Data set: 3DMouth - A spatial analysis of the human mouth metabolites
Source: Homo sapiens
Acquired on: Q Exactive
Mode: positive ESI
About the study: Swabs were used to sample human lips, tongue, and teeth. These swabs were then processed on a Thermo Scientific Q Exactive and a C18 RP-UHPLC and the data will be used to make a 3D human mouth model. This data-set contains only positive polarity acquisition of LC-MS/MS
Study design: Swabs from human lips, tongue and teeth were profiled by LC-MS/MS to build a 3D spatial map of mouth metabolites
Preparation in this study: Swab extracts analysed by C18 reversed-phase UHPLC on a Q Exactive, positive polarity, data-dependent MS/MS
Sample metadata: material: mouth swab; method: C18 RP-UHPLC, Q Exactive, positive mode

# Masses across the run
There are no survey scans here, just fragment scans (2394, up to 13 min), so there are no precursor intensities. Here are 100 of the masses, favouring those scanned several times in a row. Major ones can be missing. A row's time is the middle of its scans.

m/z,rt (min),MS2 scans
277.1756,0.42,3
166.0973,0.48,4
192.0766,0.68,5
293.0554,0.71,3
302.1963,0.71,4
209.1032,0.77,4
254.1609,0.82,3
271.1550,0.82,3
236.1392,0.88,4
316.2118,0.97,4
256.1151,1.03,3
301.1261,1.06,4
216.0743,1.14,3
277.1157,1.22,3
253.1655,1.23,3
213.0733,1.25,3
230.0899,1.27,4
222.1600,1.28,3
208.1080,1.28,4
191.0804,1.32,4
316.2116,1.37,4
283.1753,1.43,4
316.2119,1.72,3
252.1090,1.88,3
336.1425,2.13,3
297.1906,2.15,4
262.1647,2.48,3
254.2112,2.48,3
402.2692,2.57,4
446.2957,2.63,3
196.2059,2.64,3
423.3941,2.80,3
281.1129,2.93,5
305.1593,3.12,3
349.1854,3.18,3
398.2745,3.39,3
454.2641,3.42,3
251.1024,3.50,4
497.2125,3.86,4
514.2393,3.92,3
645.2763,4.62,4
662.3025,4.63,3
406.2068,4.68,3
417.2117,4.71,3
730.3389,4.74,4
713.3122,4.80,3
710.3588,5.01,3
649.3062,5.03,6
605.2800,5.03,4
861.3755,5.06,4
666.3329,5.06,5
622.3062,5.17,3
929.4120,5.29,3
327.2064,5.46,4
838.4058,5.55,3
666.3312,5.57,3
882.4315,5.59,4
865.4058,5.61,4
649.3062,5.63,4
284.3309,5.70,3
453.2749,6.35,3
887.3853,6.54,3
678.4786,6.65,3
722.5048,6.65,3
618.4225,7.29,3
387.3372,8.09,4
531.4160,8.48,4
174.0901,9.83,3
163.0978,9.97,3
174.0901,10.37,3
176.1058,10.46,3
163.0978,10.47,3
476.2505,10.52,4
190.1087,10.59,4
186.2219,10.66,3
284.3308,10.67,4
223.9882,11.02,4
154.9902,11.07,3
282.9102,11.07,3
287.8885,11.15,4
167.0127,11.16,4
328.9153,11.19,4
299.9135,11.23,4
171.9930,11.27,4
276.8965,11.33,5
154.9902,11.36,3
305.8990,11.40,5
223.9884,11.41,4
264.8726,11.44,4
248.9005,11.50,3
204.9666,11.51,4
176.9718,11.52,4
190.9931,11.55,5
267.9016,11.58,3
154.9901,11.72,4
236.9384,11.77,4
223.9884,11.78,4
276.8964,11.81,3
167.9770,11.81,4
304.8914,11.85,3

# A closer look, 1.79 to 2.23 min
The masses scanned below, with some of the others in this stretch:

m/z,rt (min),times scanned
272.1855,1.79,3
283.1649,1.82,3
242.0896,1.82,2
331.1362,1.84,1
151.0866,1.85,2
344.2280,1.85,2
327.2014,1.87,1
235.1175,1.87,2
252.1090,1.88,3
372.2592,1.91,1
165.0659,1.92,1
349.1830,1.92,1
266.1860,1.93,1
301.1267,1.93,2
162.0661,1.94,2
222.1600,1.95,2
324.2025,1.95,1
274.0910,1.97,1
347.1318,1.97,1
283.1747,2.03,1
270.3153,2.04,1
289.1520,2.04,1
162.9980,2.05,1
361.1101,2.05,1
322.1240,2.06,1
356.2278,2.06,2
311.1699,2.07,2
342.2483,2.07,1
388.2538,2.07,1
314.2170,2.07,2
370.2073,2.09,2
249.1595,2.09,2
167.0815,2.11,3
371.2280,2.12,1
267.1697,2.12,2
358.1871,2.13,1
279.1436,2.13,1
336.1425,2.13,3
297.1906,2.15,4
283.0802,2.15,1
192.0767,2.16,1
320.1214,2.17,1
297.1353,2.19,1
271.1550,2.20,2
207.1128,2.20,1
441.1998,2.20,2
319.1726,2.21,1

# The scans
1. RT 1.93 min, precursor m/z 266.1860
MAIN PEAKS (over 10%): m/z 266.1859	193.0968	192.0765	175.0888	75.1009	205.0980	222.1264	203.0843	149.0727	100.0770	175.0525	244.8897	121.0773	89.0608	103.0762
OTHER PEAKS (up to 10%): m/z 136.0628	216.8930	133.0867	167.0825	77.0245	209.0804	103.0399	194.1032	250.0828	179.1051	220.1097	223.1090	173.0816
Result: Ion formula C14H24N3O2+; adduct and structure open. This scan alone may not settle the call.

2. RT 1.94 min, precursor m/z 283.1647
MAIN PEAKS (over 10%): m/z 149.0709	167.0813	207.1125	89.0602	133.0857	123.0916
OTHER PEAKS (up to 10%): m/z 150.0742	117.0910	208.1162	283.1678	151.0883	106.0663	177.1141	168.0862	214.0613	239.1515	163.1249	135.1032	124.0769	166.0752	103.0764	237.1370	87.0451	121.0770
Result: Tentative composition C14H23N2O4+. (p = 0.53).
Peak formulas, by exact mass: 283.1678 C14H23N2O4+ (precursor); 207.1125 C11H15N2O2+; 167.0813 C8H11N2O2+; 151.0883 C8H11N2O+; 149.0709 C8H9N2O+; 135.1032 C6H15O3+; 124.0769 C7H10NO+; 123.0916 C7H11N2+; 117.0910 C6H13O2+; 106.0663 C7H8N+

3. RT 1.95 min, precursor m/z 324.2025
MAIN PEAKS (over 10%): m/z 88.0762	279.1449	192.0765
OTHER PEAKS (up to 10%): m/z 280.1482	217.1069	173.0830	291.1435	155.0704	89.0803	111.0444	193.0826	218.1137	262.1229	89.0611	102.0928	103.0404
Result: Candidate ion formulas, none certain: C14H30NO7+ 0.28. Mass differences fit C2H7N to 279.1449. Small ions: 88.0762 C4H10NO+.

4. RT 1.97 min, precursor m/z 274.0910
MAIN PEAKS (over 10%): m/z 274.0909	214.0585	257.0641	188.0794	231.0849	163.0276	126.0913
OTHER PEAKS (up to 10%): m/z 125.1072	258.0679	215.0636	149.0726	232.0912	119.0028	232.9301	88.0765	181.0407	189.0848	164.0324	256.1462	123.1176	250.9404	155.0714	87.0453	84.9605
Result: Tentative composition C10H13N5NaO3+. (p = 0.59).
Peak formulas, by exact mass: 274.0909 C10H13N5NaO3+ (precursor); 257.0641 C10H10N4NaO3+; 231.0849 C9H12N4NaO2+; 214.0585 C9H9N3NaO2+; 149.0726 C8H9N2O+; 126.0913 C7H12NO+; 125.1072 C7H13N2+

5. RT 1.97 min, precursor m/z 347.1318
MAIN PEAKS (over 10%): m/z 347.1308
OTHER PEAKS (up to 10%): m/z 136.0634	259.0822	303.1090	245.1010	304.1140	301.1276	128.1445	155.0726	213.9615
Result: Mass differences fit CH2O2 to 301.1276. Small ions: 128.1445 C8H18N+.

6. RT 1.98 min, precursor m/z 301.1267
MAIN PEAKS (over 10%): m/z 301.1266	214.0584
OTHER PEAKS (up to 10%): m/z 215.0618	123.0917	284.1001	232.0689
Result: [M+Na]+ of C12H22O7; a weak lead is O=C(CCCCC(=O)OCCOCCO)OCCO or something close to it. Another ion of the same compound would help confirm this. (p = 0.51)

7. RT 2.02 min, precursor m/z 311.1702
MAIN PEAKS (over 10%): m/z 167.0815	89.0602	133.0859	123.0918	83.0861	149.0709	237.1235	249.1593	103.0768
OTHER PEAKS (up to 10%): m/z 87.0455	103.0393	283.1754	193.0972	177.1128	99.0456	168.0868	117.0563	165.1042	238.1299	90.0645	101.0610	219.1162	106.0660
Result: Tentative composition C13H27O8+. Much of the strong signal is not assigned to this ion.

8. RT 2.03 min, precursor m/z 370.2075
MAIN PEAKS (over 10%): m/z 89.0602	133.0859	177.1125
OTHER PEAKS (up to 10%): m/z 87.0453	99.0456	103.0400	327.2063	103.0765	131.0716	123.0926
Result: Tentative composition C15H32NO9+. (p = 0.55).
Peak formulas, by exact mass: 177.1125 C8H17O4+; 103.0400 C4H7O3+; 99.0456 C5H7O2+; 89.0602 C4H9O2+; 87.0453 C4H7O2+

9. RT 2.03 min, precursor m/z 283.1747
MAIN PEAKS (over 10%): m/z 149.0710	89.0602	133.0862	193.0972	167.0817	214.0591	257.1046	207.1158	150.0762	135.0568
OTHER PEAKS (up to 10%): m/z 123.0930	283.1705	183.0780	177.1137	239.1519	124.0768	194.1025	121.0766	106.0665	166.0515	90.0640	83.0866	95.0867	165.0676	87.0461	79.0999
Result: Ion formula C12H27O7+; adduct and structure open. Much of the strong signal is not assigned to this ion.

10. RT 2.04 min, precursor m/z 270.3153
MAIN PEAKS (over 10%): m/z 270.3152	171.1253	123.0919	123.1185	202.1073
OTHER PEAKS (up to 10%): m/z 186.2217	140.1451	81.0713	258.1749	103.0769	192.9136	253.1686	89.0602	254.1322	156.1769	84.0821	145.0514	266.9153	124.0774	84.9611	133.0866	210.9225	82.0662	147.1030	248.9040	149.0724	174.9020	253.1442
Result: Tentative composition C18H40N+. This scan alone may not settle the call.

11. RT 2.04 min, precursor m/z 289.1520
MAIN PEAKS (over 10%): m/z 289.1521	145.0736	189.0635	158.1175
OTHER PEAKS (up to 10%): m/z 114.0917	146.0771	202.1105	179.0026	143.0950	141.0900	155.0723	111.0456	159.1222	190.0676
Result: Tentative composition C14H22N2NaO3+. (p = 0.69).
Peak formulas, by exact mass: 289.1521 C14H22N2NaO3+ (precursor); 189.0635 C8H10N2NaO2+; 158.1175 C8H16NO2+; 145.0736 C7H10N2Na+; 114.0917 C6H12NO+

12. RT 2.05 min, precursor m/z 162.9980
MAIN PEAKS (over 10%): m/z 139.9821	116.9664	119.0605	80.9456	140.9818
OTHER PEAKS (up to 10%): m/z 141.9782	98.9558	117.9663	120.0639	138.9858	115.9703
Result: Likely inorganic or metal-containing ion. (p = 0.80)

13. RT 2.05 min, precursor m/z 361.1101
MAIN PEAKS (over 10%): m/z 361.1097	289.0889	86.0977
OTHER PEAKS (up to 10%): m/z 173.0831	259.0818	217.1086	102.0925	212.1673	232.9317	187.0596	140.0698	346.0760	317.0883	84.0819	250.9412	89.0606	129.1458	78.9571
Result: Small ions: 102.0925 C5H12NO+, 89.0606 C4H9O2+, 86.0977 C5H12N+, 84.0819 C5H10N+. Commonly read as 86.0977 (leucine or isoleucine immonium), though other structures fit.

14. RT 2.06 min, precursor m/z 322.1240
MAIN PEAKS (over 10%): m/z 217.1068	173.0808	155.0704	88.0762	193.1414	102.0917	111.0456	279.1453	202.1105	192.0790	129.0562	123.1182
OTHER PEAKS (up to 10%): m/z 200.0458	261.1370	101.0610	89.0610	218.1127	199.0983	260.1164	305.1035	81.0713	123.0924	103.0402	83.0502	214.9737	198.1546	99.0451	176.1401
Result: Small ions: 123.1182 C9H15+, 111.0456 C6H7O2+, 88.0762 C4H10NO+.

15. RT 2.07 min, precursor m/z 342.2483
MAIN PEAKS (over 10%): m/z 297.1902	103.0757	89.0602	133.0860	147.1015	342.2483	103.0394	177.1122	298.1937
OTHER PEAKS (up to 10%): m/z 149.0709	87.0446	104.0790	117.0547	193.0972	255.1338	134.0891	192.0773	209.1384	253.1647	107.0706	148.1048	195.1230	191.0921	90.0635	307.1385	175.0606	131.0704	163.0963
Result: Ion C15H36NO7+, likely [M+NH4]+ of C15H32O7; structure open. This scan alone may not settle the call. (p = 0.76).
Peak formulas, by exact mass: 342.2483 C15H36NO7+ (precursor); 297.1902 C13H29O7+; 177.1122 C8H17O4+; 147.1015 C7H15O3+; 117.0547 C5H9O3+; 103.0757 C5H11O2+; 103.0394 C4H7O3+; 89.0602 C4H9O2+; 87.0446 C4H7O2+

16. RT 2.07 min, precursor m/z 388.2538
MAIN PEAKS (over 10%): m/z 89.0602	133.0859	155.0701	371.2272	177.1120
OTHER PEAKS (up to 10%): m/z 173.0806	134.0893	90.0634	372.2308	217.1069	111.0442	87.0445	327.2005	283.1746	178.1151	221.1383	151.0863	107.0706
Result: Tentatively Octaethylene glycol, OCCOCCOCCOCCOCCOCCOCCOCCO (C16H34O9, [M+NH4]+). (p = 0.54).
Chance of each structure for C16H34O9 [M+NH4]+: Octaethylene glycol, OCCOCCOCCOCCOCCOCCOCCOCCO, p=0.54; none of these, p=0.46
Peak formulas, by exact mass: 371.2272 C16H35O9+; 177.1120 C8H17O4+; 173.0806 C8H13O4+; 111.0442 C6H7O2+; 89.0602 C4H9O2+; 87.0445 C4H7O2+

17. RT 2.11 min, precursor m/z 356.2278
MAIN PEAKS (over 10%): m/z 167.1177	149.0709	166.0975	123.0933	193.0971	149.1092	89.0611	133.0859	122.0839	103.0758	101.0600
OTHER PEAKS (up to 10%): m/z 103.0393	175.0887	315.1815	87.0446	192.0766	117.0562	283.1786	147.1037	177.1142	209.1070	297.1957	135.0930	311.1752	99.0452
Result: Small ions: 123.0933 C7H11N2+, 103.0393 C4H7O3+, 89.0611 C4H9O2+, 87.0446 C4H7O2+.

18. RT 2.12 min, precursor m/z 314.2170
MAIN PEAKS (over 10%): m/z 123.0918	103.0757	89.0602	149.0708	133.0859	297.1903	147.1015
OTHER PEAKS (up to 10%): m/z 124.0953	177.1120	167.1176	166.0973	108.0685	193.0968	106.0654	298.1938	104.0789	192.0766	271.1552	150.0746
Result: Ion formula C13H32NO7+; adduct and structure open. (p = 0.98).
Peak formulas, by exact mass: 297.1903 C13H29O7+; 147.1015 C7H15O3+; 103.0757 C5H11O2+; 89.0602 C4H9O2+

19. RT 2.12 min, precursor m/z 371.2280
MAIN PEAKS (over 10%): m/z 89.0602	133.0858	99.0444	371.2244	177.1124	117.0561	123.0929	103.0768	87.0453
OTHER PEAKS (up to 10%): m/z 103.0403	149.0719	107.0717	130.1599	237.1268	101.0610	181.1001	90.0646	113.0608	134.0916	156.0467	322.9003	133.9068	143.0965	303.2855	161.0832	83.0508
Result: Appears at about the same time as scan 16, and together they fit one molecule, C16H34O9, as [M+NH4]+ there and [M+H]+ here. Likely Octaethylene glycol, OCCOCCOCCOCCOCCOCCOCCOCCO (C16H34O9, [M+H]+). (p = 0.88).
Chance of each structure for C16H34O9 [M+H]+: Octaethylene glycol, OCCOCCOCCOCCOCCOCCOCCOCCO, p=0.88; none of these, p=0.12
Peak formulas, by exact mass: 371.2244 C16H35O9+ (precursor); 177.1124 C8H17O4+ from *CCOCCOCCOCCO; 117.0561 C5H9O3+; 103.0768 C5H11O2+; 103.0403 C4H7O3+; 99.0444 C5H7O2+; 89.0602 C4H9O2+ from *CCOCCO; 87.0453 C4H7O2+

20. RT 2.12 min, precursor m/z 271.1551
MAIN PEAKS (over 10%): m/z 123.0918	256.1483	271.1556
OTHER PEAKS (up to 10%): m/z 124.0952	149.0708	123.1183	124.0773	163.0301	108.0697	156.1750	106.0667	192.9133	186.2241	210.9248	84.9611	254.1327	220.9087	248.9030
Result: Tentative composition C15H19N4O+. (p = 0.54).
Chance of each structure for C15H18N4O [M+H]+: 1,3-bis(5-amino-2-methylphenyl)urea, Cc1ccc(N)cc1NC(=O)Nc1cc(N)ccc1C, p=0.23; 1,3-bis(3-amino-4-methylphenyl)urea, Cc1ccc(NC(=O)Nc2ccc(C)c(N)c2)cc1N, p=0.07; none of these, p=0.70
Peak formulas, by exact mass: 271.1556 C15H19N4O+ (precursor); 149.0708 C8H9N2O+; 124.0773 C7H10NO+; 123.1183 C9H15+; 123.0918 C7H11N2+; 106.0667 C7H8N+

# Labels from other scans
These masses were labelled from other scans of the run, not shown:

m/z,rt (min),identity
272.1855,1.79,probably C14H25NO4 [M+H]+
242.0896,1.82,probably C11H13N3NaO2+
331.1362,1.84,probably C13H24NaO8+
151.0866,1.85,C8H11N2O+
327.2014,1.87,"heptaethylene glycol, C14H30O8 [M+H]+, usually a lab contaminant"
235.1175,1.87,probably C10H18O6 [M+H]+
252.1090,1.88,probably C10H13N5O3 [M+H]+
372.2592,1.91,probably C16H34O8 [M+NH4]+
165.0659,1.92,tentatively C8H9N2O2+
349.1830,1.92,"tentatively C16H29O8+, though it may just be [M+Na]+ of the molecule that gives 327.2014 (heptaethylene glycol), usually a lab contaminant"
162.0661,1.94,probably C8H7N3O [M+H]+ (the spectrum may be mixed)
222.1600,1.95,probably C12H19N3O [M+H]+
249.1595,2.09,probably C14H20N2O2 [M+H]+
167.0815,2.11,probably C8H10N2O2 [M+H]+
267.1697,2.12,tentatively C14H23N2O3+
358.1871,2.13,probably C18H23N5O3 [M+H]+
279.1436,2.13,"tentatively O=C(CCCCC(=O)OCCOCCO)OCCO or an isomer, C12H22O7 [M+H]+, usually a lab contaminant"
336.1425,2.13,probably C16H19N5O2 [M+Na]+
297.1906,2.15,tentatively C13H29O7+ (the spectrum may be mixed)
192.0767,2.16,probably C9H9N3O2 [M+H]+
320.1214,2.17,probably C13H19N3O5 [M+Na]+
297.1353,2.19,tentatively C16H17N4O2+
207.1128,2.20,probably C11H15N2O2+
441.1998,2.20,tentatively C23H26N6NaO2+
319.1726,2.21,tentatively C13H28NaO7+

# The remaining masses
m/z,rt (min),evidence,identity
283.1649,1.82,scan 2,tentatively C14H23N2O4+
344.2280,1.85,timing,"probably [M+NH4]+ of the molecule that gives 327.2014 (heptaethylene glycol), usually a lab contaminant"
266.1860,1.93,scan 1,probably C14H24N3O2+
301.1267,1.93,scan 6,"tentatively O=C(CCCCC(=O)OCCOCCO)OCCO or an isomer, C12H22O7 [M+Na]+, usually a lab contaminant"
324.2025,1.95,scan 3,unknown
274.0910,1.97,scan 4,tentatively C10H13N5NaO3+
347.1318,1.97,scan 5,unknown
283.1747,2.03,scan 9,probably C12H27O7+ (the spectrum may be mixed)
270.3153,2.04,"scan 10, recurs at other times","tentatively C18H40N+ (perhaps background, or a peak's tail)"
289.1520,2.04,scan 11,tentatively C14H22N2NaO3+
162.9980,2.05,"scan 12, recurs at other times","probably an inorganic or metal-containing ion (perhaps background, or a peak's tail)"
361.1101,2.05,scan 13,unknown
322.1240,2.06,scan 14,unknown
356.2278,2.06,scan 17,unknown
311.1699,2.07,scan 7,tentatively C13H27O8+ (the spectrum may be mixed)
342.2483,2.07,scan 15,"probably C15H32O7 [M+NH4]+, in a PEG-type series, so probably a contaminant"
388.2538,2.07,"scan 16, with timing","probably [M+NH4]+ of the molecule that gives 371.2280 (likely Octaethylene glycol), usually a lab contaminant"
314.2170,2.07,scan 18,"C13H32NO7+, in a PEG-type series, so probably a contaminant"
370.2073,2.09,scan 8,tentatively C15H32NO9+
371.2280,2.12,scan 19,"likely Octaethylene glycol, C16H34O9 [M+H]+, usually a lab contaminant"
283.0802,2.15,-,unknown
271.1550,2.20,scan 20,tentatively C15H19N4O+

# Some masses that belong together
- At 1.87 min, 2 masses probably come from one molecule, heptaethylene glycol (C14H30O8), usually a lab contaminant: 327.2014 [M+H]+ and 344.2280 [M+NH4]+.
- At 2.12 min, 2 masses probably come from one molecule, likely Octaethylene glycol (C16H34O9), usually a lab contaminant: 371.2280 [M+H]+ and 388.2538 [M+NH4]+.